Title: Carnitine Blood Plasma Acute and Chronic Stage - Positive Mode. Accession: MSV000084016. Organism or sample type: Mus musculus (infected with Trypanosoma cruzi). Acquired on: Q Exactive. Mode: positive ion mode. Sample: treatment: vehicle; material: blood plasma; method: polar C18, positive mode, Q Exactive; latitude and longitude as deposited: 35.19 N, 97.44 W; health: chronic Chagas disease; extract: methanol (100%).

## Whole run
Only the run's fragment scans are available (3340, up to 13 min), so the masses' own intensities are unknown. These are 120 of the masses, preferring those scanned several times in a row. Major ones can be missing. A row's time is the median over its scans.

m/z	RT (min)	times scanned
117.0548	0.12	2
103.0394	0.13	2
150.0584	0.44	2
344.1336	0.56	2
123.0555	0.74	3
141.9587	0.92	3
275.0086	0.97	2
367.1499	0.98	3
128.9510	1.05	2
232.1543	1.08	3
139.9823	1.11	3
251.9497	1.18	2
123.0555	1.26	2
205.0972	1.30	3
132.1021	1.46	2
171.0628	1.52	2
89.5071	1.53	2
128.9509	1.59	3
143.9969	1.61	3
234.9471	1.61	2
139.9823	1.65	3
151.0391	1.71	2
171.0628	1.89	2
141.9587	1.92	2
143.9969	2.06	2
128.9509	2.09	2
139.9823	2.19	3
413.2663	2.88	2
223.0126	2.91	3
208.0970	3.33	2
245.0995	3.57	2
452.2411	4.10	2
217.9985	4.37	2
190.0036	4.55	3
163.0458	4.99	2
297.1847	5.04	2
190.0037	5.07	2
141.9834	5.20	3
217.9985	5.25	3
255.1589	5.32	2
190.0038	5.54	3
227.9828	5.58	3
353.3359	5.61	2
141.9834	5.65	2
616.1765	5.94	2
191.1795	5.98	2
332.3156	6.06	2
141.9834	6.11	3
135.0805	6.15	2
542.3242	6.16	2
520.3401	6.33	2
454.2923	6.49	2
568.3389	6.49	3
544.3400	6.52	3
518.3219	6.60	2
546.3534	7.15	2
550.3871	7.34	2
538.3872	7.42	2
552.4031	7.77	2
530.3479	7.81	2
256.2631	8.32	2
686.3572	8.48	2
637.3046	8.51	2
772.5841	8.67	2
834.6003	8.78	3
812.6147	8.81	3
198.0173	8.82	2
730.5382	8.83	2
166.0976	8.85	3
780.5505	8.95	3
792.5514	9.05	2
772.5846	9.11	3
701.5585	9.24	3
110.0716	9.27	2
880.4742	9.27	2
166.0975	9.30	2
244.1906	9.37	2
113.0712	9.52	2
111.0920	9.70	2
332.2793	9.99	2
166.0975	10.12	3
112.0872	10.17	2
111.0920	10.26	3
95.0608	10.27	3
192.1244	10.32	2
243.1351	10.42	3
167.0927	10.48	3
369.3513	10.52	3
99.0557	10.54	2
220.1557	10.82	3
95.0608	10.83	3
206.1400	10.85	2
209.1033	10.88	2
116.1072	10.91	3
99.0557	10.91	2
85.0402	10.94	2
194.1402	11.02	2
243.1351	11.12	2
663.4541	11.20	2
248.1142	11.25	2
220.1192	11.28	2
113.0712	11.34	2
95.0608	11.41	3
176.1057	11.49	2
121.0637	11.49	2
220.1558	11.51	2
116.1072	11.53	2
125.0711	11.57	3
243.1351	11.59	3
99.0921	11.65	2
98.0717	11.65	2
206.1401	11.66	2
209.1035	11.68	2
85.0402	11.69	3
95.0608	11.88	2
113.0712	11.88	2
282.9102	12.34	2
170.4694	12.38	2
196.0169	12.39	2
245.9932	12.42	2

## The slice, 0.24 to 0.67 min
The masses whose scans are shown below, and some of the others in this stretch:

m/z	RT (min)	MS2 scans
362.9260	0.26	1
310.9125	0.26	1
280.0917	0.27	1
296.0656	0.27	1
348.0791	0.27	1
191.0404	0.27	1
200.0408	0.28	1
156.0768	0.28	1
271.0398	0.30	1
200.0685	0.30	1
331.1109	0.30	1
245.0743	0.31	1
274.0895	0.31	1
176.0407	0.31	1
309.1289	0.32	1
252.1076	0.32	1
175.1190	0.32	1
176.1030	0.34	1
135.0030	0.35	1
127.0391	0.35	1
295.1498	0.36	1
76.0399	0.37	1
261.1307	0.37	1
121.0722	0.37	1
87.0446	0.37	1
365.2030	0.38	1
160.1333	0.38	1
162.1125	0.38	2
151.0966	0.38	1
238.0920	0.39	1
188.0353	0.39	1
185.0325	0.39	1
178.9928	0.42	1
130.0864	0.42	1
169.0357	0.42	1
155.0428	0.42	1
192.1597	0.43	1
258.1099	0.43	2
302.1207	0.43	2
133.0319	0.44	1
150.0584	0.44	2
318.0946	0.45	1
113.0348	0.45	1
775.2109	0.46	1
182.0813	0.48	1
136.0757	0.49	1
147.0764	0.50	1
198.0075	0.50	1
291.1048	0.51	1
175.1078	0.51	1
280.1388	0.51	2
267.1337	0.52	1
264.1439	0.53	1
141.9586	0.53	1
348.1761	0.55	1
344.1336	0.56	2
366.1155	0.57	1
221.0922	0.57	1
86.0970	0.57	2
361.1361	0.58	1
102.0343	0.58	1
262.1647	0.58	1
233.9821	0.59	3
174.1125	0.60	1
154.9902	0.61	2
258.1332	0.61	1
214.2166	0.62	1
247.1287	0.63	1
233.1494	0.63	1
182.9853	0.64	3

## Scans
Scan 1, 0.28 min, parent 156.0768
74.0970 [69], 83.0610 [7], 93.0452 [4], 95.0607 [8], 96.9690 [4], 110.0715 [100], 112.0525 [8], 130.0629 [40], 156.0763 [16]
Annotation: histidine, NC(Cc1c[nH]cn1)C(=O)O; C6H9N3O2, [M+H]+. No standard was run.

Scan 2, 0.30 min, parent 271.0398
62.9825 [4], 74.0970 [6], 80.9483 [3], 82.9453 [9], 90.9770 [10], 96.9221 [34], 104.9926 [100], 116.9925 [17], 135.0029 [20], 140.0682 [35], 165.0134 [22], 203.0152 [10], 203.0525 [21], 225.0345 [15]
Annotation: Likely inorganic or metal-containing ion. This scan alone may not settle the call.

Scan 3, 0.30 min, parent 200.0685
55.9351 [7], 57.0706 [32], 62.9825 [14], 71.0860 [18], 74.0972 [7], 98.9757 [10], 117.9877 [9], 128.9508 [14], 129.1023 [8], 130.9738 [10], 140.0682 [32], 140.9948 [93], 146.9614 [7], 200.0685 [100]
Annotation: Likely formula C7H15NO3 ([M+K]+, ion C7H15KNO3+). Another ion of the same compound would help confirm this.
Peaks:
  57.0706: C4H9+
  71.0860: C5H11+
  74.0972: C4H12N+
  140.9948: C4H6KO3+ (loss of C3H9N)
  200.0685: C7H15KNO3+ (precursor)

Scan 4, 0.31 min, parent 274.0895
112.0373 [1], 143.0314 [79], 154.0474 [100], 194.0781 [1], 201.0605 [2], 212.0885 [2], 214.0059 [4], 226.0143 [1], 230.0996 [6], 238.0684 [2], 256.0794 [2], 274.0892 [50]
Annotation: Likely CC(NC(C=O)C(O)C(O)C(O)CO)C(=O)O (C9H17NO7, [M+Na]+).
Peaks:
  143.0314: C4H8NaO4+
  154.0474: C5H9NNaO3+
  230.0996: C8H17NNaO5+ (loss of CO2)
  274.0892: C9H17NNaO7+ (precursor)
Possible structures for C9H17NO7 [M+Na]+ (probability):
  CC(NC(C=O)C(O)C(O)C(O)CO)C(=O)O (0.81)
  CC(NC1C(O)OC(CO)C(O)C1O)C(=O)O (in silico) (0.03)
  none of these (0.16)

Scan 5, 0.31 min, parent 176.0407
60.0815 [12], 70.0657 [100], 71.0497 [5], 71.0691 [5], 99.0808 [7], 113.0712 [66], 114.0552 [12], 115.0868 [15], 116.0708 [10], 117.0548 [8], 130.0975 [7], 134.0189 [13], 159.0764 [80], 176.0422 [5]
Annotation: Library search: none. No formula scored well.

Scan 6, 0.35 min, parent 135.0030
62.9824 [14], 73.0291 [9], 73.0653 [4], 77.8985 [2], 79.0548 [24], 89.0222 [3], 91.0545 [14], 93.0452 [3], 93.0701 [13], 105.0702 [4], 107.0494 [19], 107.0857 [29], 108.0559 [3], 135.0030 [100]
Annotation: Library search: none. No formula scored well.

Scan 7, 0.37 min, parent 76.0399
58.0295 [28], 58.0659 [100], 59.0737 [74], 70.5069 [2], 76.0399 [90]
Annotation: Ion formula probably C2H6NO2+. Some main peaks are unassigned, so the spectrum may be mixed.

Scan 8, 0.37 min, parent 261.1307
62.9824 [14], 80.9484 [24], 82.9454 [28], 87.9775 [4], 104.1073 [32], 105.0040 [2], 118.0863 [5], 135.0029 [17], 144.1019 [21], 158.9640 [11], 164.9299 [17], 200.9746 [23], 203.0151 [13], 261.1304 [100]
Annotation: The ion is C10H22NaO6+. Another ion of the same compound would help confirm this. Some main peaks are unassigned, so the spectrum may be mixed.

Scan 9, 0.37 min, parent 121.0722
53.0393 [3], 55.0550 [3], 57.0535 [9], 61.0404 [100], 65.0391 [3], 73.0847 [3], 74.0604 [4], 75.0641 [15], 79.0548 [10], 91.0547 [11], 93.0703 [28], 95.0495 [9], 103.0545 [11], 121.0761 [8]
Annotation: Ion formula probably C2H9N4O2+.

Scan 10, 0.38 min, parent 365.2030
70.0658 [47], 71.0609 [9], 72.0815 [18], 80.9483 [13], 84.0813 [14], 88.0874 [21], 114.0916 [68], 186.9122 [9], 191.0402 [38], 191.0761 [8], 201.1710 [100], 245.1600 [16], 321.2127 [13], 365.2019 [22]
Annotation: Ion formula probably C14H29N4O7+. Another ion of the same compound would help confirm this.
Peaks:
  70.0658: C4H8N+
  71.0609: C3H7N2+
  72.0815: C4H10N+
  84.0813: C5H10N+
  88.0874: C3H10N3+
  114.0916: C6H12NO+
  201.1710: C9H21N4O+
  321.2127: C13H29N4O5+ (loss of CO2)
  365.2019: C14H29N4O7+ (precursor)

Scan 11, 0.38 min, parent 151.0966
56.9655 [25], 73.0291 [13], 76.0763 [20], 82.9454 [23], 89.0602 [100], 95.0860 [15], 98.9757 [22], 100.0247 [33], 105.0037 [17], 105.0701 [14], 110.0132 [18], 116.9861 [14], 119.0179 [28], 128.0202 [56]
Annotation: Likely Triethylene glycol, OCCOCCOCCO (C6H14O4, [M+H]+). Some main peaks are unassigned, so the spectrum may be mixed.

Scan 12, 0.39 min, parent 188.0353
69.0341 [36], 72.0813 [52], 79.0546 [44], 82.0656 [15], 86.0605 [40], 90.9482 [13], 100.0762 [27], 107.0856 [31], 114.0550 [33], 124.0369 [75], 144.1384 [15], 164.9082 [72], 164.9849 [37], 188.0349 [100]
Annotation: Likely Methionine sulfoxide, C[S+]([O-])CCC(N)C(=O)O (C5H11NO3S, [M+Na]+).
Peaks:
  69.0341: C4H5O+
  72.0813: C4H10N+
  82.0656: C5H8N+
  86.0605: C4H8NO+
  100.0762: C5H10NO+ (loss of HNaO2S)
  114.0550: C5H8NO2+
  124.0369: C4H7NNaO2+ (loss of CH4OS)
  188.0349: C5H11NNaO3S+ (precursor)
Possible structures for C5H11NO3S [M+Na]+ (probability):
  Methionine sulfoxide, C[S+]([O-])CCC(N)C(=O)O (0.77)
  none of these (0.23)

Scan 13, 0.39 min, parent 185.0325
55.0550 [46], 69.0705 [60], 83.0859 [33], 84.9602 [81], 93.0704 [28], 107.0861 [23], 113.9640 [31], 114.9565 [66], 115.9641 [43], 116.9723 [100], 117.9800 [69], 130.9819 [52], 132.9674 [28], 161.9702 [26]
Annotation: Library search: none. No formula scored well.

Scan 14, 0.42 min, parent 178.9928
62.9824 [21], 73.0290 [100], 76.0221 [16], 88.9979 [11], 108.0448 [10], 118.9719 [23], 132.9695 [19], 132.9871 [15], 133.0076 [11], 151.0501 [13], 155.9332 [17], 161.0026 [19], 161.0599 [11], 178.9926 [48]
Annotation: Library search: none. No formula scored well. Precursor loses CH2O2 to 132.9871, C2H4O2 to 118.9719.

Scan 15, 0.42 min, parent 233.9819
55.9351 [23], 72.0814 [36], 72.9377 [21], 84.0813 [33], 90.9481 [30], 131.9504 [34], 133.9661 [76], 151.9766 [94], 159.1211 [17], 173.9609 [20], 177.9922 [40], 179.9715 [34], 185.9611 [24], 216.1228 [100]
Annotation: Likely inorganic or metal-containing ion.

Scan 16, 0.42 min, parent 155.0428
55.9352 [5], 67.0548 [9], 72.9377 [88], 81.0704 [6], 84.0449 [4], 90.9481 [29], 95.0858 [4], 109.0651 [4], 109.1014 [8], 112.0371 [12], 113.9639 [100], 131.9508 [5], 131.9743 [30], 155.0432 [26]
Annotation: Ion formula probably C4H8N2NaO3+. Some main peaks are unassigned, so the spectrum may be mixed.

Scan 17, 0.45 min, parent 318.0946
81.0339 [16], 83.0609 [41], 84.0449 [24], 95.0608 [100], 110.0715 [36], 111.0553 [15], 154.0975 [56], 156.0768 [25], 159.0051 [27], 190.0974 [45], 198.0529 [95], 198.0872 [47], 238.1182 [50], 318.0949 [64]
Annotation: Ion formula probably C11H21KNO7+. Another ion of the same compound would help confirm this.

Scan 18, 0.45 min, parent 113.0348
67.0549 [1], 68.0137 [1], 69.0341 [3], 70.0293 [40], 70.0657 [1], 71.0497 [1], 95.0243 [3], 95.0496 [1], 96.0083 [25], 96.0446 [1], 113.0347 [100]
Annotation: Likely Uracil, O=c1cc[nH]c(=O)[nH]1 (C4H4N2O2, [M+H]+). Likely class: Diazines.
Peaks:
  70.0293: C3H4NO+ (loss of HNCO)
  95.0243: C4H3N2O+ (loss of H2O)
  96.0083: C4H2NO2+ (loss of NH3)
  113.0347: C4H5N2O2+ (precursor)
Possible structures for C4H4N2O2 [M+H]+ (probability):
  Uracil, O=c1cc[nH]c(=O)[nH]1 (0.79)
  none of these (0.21)

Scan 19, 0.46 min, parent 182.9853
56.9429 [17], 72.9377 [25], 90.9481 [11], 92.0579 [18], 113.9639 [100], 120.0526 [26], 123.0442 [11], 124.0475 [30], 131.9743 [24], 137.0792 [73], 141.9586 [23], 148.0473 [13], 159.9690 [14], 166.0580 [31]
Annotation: Probably not a sample metabolite as such: iron adduct ion, FeC5H7N2O2+. This scan alone may not settle the call.

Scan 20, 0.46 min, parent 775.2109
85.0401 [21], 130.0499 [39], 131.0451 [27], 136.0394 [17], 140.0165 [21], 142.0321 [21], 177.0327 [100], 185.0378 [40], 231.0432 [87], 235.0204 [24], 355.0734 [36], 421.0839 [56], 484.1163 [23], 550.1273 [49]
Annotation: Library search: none. No formula scored well. Fragments with one fitting formula: 130.0499 C5H8NO3+, 85.0401 C3H5N2O+.

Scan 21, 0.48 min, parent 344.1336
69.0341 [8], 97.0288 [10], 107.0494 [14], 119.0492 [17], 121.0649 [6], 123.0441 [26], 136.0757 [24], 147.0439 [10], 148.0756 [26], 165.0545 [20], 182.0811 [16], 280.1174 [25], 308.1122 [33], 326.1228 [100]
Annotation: Likely formula C15H21NO8 ([M+H]+, ion C15H22NO8+). Likely class: Carboxylic acids and derivatives.
Peaks:
  69.0341: C4H5O+
  97.0288: C5H5O2+
  107.0494: C7H7O+
  119.0492: C8H7O+
  121.0649: C8H9O+
  123.0441: C7H7O2+
  136.0757: C8H10NO+
  147.0439: C9H7O2+
  148.0756: C9H10NO+
  165.0545: C9H9O3+
  182.0811: C9H12NO3+
  326.1228: C15H20NO7+ (loss of H2O)
Possible structures for C15H21NO8 [M+H]+ (probability):
  N-(1-deoxy-fructopyranos-1-yl)-tyrosine betaine, O=C(O)C(Cc1ccc(O)cc1)NCC1(O)OCC(O)C(O)C1O (0.18)
  N-Fructosyl tyrosine, O=C(O)C(Cc1ccc(O)cc1)NCC1(O)OC(CO)C(O)C1O (0.17)
  O=C(O)C(Cc1ccc(O)cc1)NCC(=O)C(O)C(O)C(O)CO (0.03)
  none of these (0.62)

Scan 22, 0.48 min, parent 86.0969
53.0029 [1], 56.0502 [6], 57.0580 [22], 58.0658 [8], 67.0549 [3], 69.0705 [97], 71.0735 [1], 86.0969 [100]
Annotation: Likely formula C5H11N ([M+H]+, ion C5H12N+).
Peaks:
  56.0502: C3H6N+ (loss of C2H6)
  58.0658: C3H8N+ (loss of C2H4)
  69.0705: C5H9+ (loss of NH3)
  86.0969: C5H12N+ (precursor)

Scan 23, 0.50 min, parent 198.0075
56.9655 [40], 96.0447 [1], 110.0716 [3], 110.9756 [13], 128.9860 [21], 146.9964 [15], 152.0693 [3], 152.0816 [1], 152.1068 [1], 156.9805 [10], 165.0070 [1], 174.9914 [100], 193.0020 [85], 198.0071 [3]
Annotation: Probably not a sample metabolite as such: calcium adduct ion, CaC6H8NO4+.

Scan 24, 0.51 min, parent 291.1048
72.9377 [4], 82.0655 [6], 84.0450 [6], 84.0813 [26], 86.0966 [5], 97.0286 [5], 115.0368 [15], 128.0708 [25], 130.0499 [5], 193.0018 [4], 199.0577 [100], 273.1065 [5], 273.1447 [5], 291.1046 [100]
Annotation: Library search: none. No formula scored well. Fragments with one fitting formula: 130.0499 C5H8NO3+, 128.0708 C6H10NO2+, 97.0286 C5H5O2+, 84.0813 C5H10N+, 84.0450 C4H6NO+, 82.0655 C5H8N+.

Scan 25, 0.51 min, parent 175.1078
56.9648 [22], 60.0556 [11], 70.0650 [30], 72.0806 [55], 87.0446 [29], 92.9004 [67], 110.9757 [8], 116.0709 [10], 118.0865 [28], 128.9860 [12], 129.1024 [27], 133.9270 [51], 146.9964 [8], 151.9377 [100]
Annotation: [M+H]+ of C7H14N2O3; a weak lead is Gly-Val, CC(C)C(NC(=O)CN)C(=O)O or something close to it. Some main peaks are unassigned, so the spectrum may be mixed.

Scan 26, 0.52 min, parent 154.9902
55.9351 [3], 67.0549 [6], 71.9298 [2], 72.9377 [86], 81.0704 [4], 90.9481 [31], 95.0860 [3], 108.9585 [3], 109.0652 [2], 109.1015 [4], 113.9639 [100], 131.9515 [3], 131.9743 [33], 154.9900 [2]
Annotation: Likely inorganic or metal-containing ion.

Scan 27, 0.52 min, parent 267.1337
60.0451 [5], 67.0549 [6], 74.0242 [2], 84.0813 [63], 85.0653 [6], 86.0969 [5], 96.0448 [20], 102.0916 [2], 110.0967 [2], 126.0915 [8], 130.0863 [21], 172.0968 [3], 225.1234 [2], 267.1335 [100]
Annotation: Likely formula C13H18N2O4 ([M+H]+, ion C13H19N2O4+).
Peaks:
  60.0451: C2H6NO+
  67.0549: C5H7+
  84.0813: C5H10N+
  85.0653: C5H9O+
  86.0969: C5H12N+
  96.0448: C5H6NO+
  126.0915: C7H12NO+
  130.0863: C6H12NO2+
  172.0968: C8H14NO3+ (loss of C5H5NO)
  267.1335: C13H19N2O4+ (precursor)
Possible structures for C13H18N2O4 [M+H]+ (probability):
  CC(=O)NC(CCCCn1ccc(=O)cc1)C(=O)O (in silico) (0.12)
  CC(=O)NC(CCCC[n+]1cccc(O)c1)C(=O)[O-] (in silico) (0.03)
  none of these (0.85)

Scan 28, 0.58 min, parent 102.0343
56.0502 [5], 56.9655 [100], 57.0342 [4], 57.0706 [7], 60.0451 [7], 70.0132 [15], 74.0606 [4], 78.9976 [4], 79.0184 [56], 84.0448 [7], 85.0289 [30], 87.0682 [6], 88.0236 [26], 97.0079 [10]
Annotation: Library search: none. No formula scored well.

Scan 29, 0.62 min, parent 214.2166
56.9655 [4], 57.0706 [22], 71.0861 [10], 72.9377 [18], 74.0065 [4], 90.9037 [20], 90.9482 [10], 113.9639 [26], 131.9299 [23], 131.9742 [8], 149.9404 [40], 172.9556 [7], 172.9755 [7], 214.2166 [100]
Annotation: Ion formula probably C13H28NO+.

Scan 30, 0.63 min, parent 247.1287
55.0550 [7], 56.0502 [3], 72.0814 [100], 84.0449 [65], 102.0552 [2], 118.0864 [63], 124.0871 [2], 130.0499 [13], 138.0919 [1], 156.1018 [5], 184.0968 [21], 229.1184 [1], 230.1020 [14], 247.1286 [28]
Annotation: Likely gamma-glutamylvaline, CC(C)C(NC(=O)CCC(N)C(=O)O)C(=O)O (C10H18N2O5, [M+H]+).
Peaks:
  55.0550: C4H7+
  72.0814: C4H10N+ valine immonium
  84.0449: C4H6NO+
  118.0864: C5H12NO2+
  130.0499: C5H8NO3+
  156.1018: C8H14NO2+ (loss of C2H5NO3)
  184.0968: C9H14NO3+ (loss of CH5NO2)
  230.1020: C10H16NO5+ (loss of NH3)
  247.1286: C10H19N2O5+ (precursor)
Possible structures for C10H18N2O5 [M+H]+ (probability):
  gamma-glutamylvaline, CC(C)C(NC(=O)CCC(N)C(=O)O)C(=O)O (0.71)
  2-amino-5-[[(1S)-1-carboxybutyl]amino]-5-oxopentanoic acid, CCCC(NC(=O)CCC(N)C(=O)O)C(=O)O (0.04)
  none of these (0.25)

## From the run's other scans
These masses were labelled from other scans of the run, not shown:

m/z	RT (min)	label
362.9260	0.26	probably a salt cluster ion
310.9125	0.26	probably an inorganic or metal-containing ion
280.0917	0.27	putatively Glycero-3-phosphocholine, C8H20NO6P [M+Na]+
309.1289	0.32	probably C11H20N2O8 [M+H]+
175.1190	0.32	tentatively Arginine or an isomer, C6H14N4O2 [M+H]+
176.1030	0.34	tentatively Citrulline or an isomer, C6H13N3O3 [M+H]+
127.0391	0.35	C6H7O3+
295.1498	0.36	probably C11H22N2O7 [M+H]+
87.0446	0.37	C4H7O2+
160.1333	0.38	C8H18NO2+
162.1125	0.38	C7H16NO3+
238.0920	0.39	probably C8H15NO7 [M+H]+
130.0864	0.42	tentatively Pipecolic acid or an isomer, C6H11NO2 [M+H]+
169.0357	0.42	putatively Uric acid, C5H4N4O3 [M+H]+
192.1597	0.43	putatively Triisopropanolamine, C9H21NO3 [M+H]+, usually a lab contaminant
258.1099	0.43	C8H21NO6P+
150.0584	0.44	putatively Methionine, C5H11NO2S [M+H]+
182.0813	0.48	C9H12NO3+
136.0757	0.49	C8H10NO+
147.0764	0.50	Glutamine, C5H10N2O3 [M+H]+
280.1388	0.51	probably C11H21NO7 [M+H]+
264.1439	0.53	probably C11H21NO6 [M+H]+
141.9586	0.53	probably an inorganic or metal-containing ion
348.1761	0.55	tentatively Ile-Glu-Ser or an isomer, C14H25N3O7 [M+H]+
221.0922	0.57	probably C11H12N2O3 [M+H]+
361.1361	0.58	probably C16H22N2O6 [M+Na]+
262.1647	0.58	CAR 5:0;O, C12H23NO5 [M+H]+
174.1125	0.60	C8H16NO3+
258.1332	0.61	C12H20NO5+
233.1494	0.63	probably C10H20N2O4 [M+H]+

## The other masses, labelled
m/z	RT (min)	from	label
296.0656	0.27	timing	probably [M+K]+ of the molecule that gives 280.0917 (putatively Glycero-3-phosphocholine)
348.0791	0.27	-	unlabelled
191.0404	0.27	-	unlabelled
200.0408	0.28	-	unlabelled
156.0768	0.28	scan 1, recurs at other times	likely histidine, C6H9N3O2 [M+H]+ (perhaps background, or a peak's tail)
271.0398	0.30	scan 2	probably an inorganic or metal-containing ion
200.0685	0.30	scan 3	probably C7H15NO3 [M+K]+
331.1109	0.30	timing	probably [M+Na]+ of the molecule that gives 309.1289 (C11H20N2O8)
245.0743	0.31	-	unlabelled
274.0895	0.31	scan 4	likely CC(NC(C=O)C(O)C(O)C(O)CO)C(=O)O, C9H17NO7 [M+Na]+
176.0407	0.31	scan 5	unlabelled
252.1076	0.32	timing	probably [M+H]+ of the molecule that gives 274.0895 (likely CC(NC(C=O)C(O)C(O)C(O)CO)C(=O)O)
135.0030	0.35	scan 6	unlabelled
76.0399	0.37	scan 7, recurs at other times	tentatively C2H6NO2+ (the spectrum may be mixed) (perhaps background, or a peak's tail)
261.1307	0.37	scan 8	probably C10H22NaO6+ (the spectrum may be mixed)
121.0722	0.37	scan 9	tentatively C2H9N4O2+
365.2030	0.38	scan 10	tentatively C14H29N4O7+
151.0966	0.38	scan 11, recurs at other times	likely Triethylene glycol, C6H14O4 [M+H]+ (the spectrum may be mixed), usually a lab contaminant (perhaps background, or a peak's tail)
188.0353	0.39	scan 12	likely Methionine sulfoxide, C5H11NO3S [M+Na]+
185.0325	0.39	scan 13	unlabelled
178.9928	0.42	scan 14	unlabelled
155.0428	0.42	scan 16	tentatively C4H8N2NaO3+ (the spectrum may be mixed)
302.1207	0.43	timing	probably [M+Na]+ of the molecule that gives 280.1388 (C11H21NO7)
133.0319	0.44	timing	probably [M+H-NH3]+ of the molecule that gives 150.0584 (putatively Methionine)
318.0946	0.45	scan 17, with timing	probably [M+K]+ of the molecule that gives 280.1388 (C11H21NO7)
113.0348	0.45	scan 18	likely Uracil, C4H4N2O2 [M+H]+
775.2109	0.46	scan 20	unlabelled
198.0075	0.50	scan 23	probably a calcium adduct ion
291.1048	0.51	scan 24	unlabelled
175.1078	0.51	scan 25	tentatively Gly-Val or an isomer, C7H14N2O3 [M+H]+ (the spectrum may be mixed)
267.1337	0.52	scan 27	probably C13H18N2O4 [M+H]+
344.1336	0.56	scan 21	probably C15H21NO8 [M+H]+
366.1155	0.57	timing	probably [M+Na]+ of the molecule that gives 344.1336 (C15H21NO8)
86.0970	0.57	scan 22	probably C5H11N [M+H]+
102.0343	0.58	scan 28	unlabelled
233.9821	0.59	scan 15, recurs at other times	probably an inorganic or metal-containing ion (perhaps background, or a peak's tail)
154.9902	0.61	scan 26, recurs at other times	probably an inorganic or metal-containing ion (perhaps background, or a peak's tail)
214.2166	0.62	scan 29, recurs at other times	tentatively C13H28NO+ (perhaps background, or a peak's tail)
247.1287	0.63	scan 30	likely gamma-glutamylvaline, C10H18N2O5 [M+H]+
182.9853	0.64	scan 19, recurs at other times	probably an iron adduct ion (perhaps background, or a peak's tail)

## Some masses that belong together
- At 0.27 min, 2 masses probably come from one molecule, putatively Glycero-3-phosphocholine (C8H20NO6P): 280.0917 [M+Na]+ and 296.0656 [M+K]+.
- At 0.31 min, 2 masses probably come from one molecule, likely CC(NC(C=O)C(O)C(O)C(O)CO)C(=O)O (C9H17NO7): 274.0895 [M+Na]+ and 252.1076 [M+H]+.
- At 0.32 min, 2 masses probably come from one molecule, C11H20N2O8: 309.1289 [M+H]+ and 331.1109 [M+Na]+.
- At 0.44 min, 2 masses probably come from one molecule, putatively Methionine (C5H11NO2S): 150.0584 [M+H]+ and 133.0319 [M+H-NH3]+.
- At 0.51 min, 3 masses probably come from one molecule, C11H21NO7: 280.1388 [M+H]+, 302.1207 [M+Na]+ and 318.0946 [M+K]+.
- At 0.56 min, 2 masses probably come from one molecule, C15H21NO8: 344.1336 [M+H]+ and 366.1155 [M+Na]+.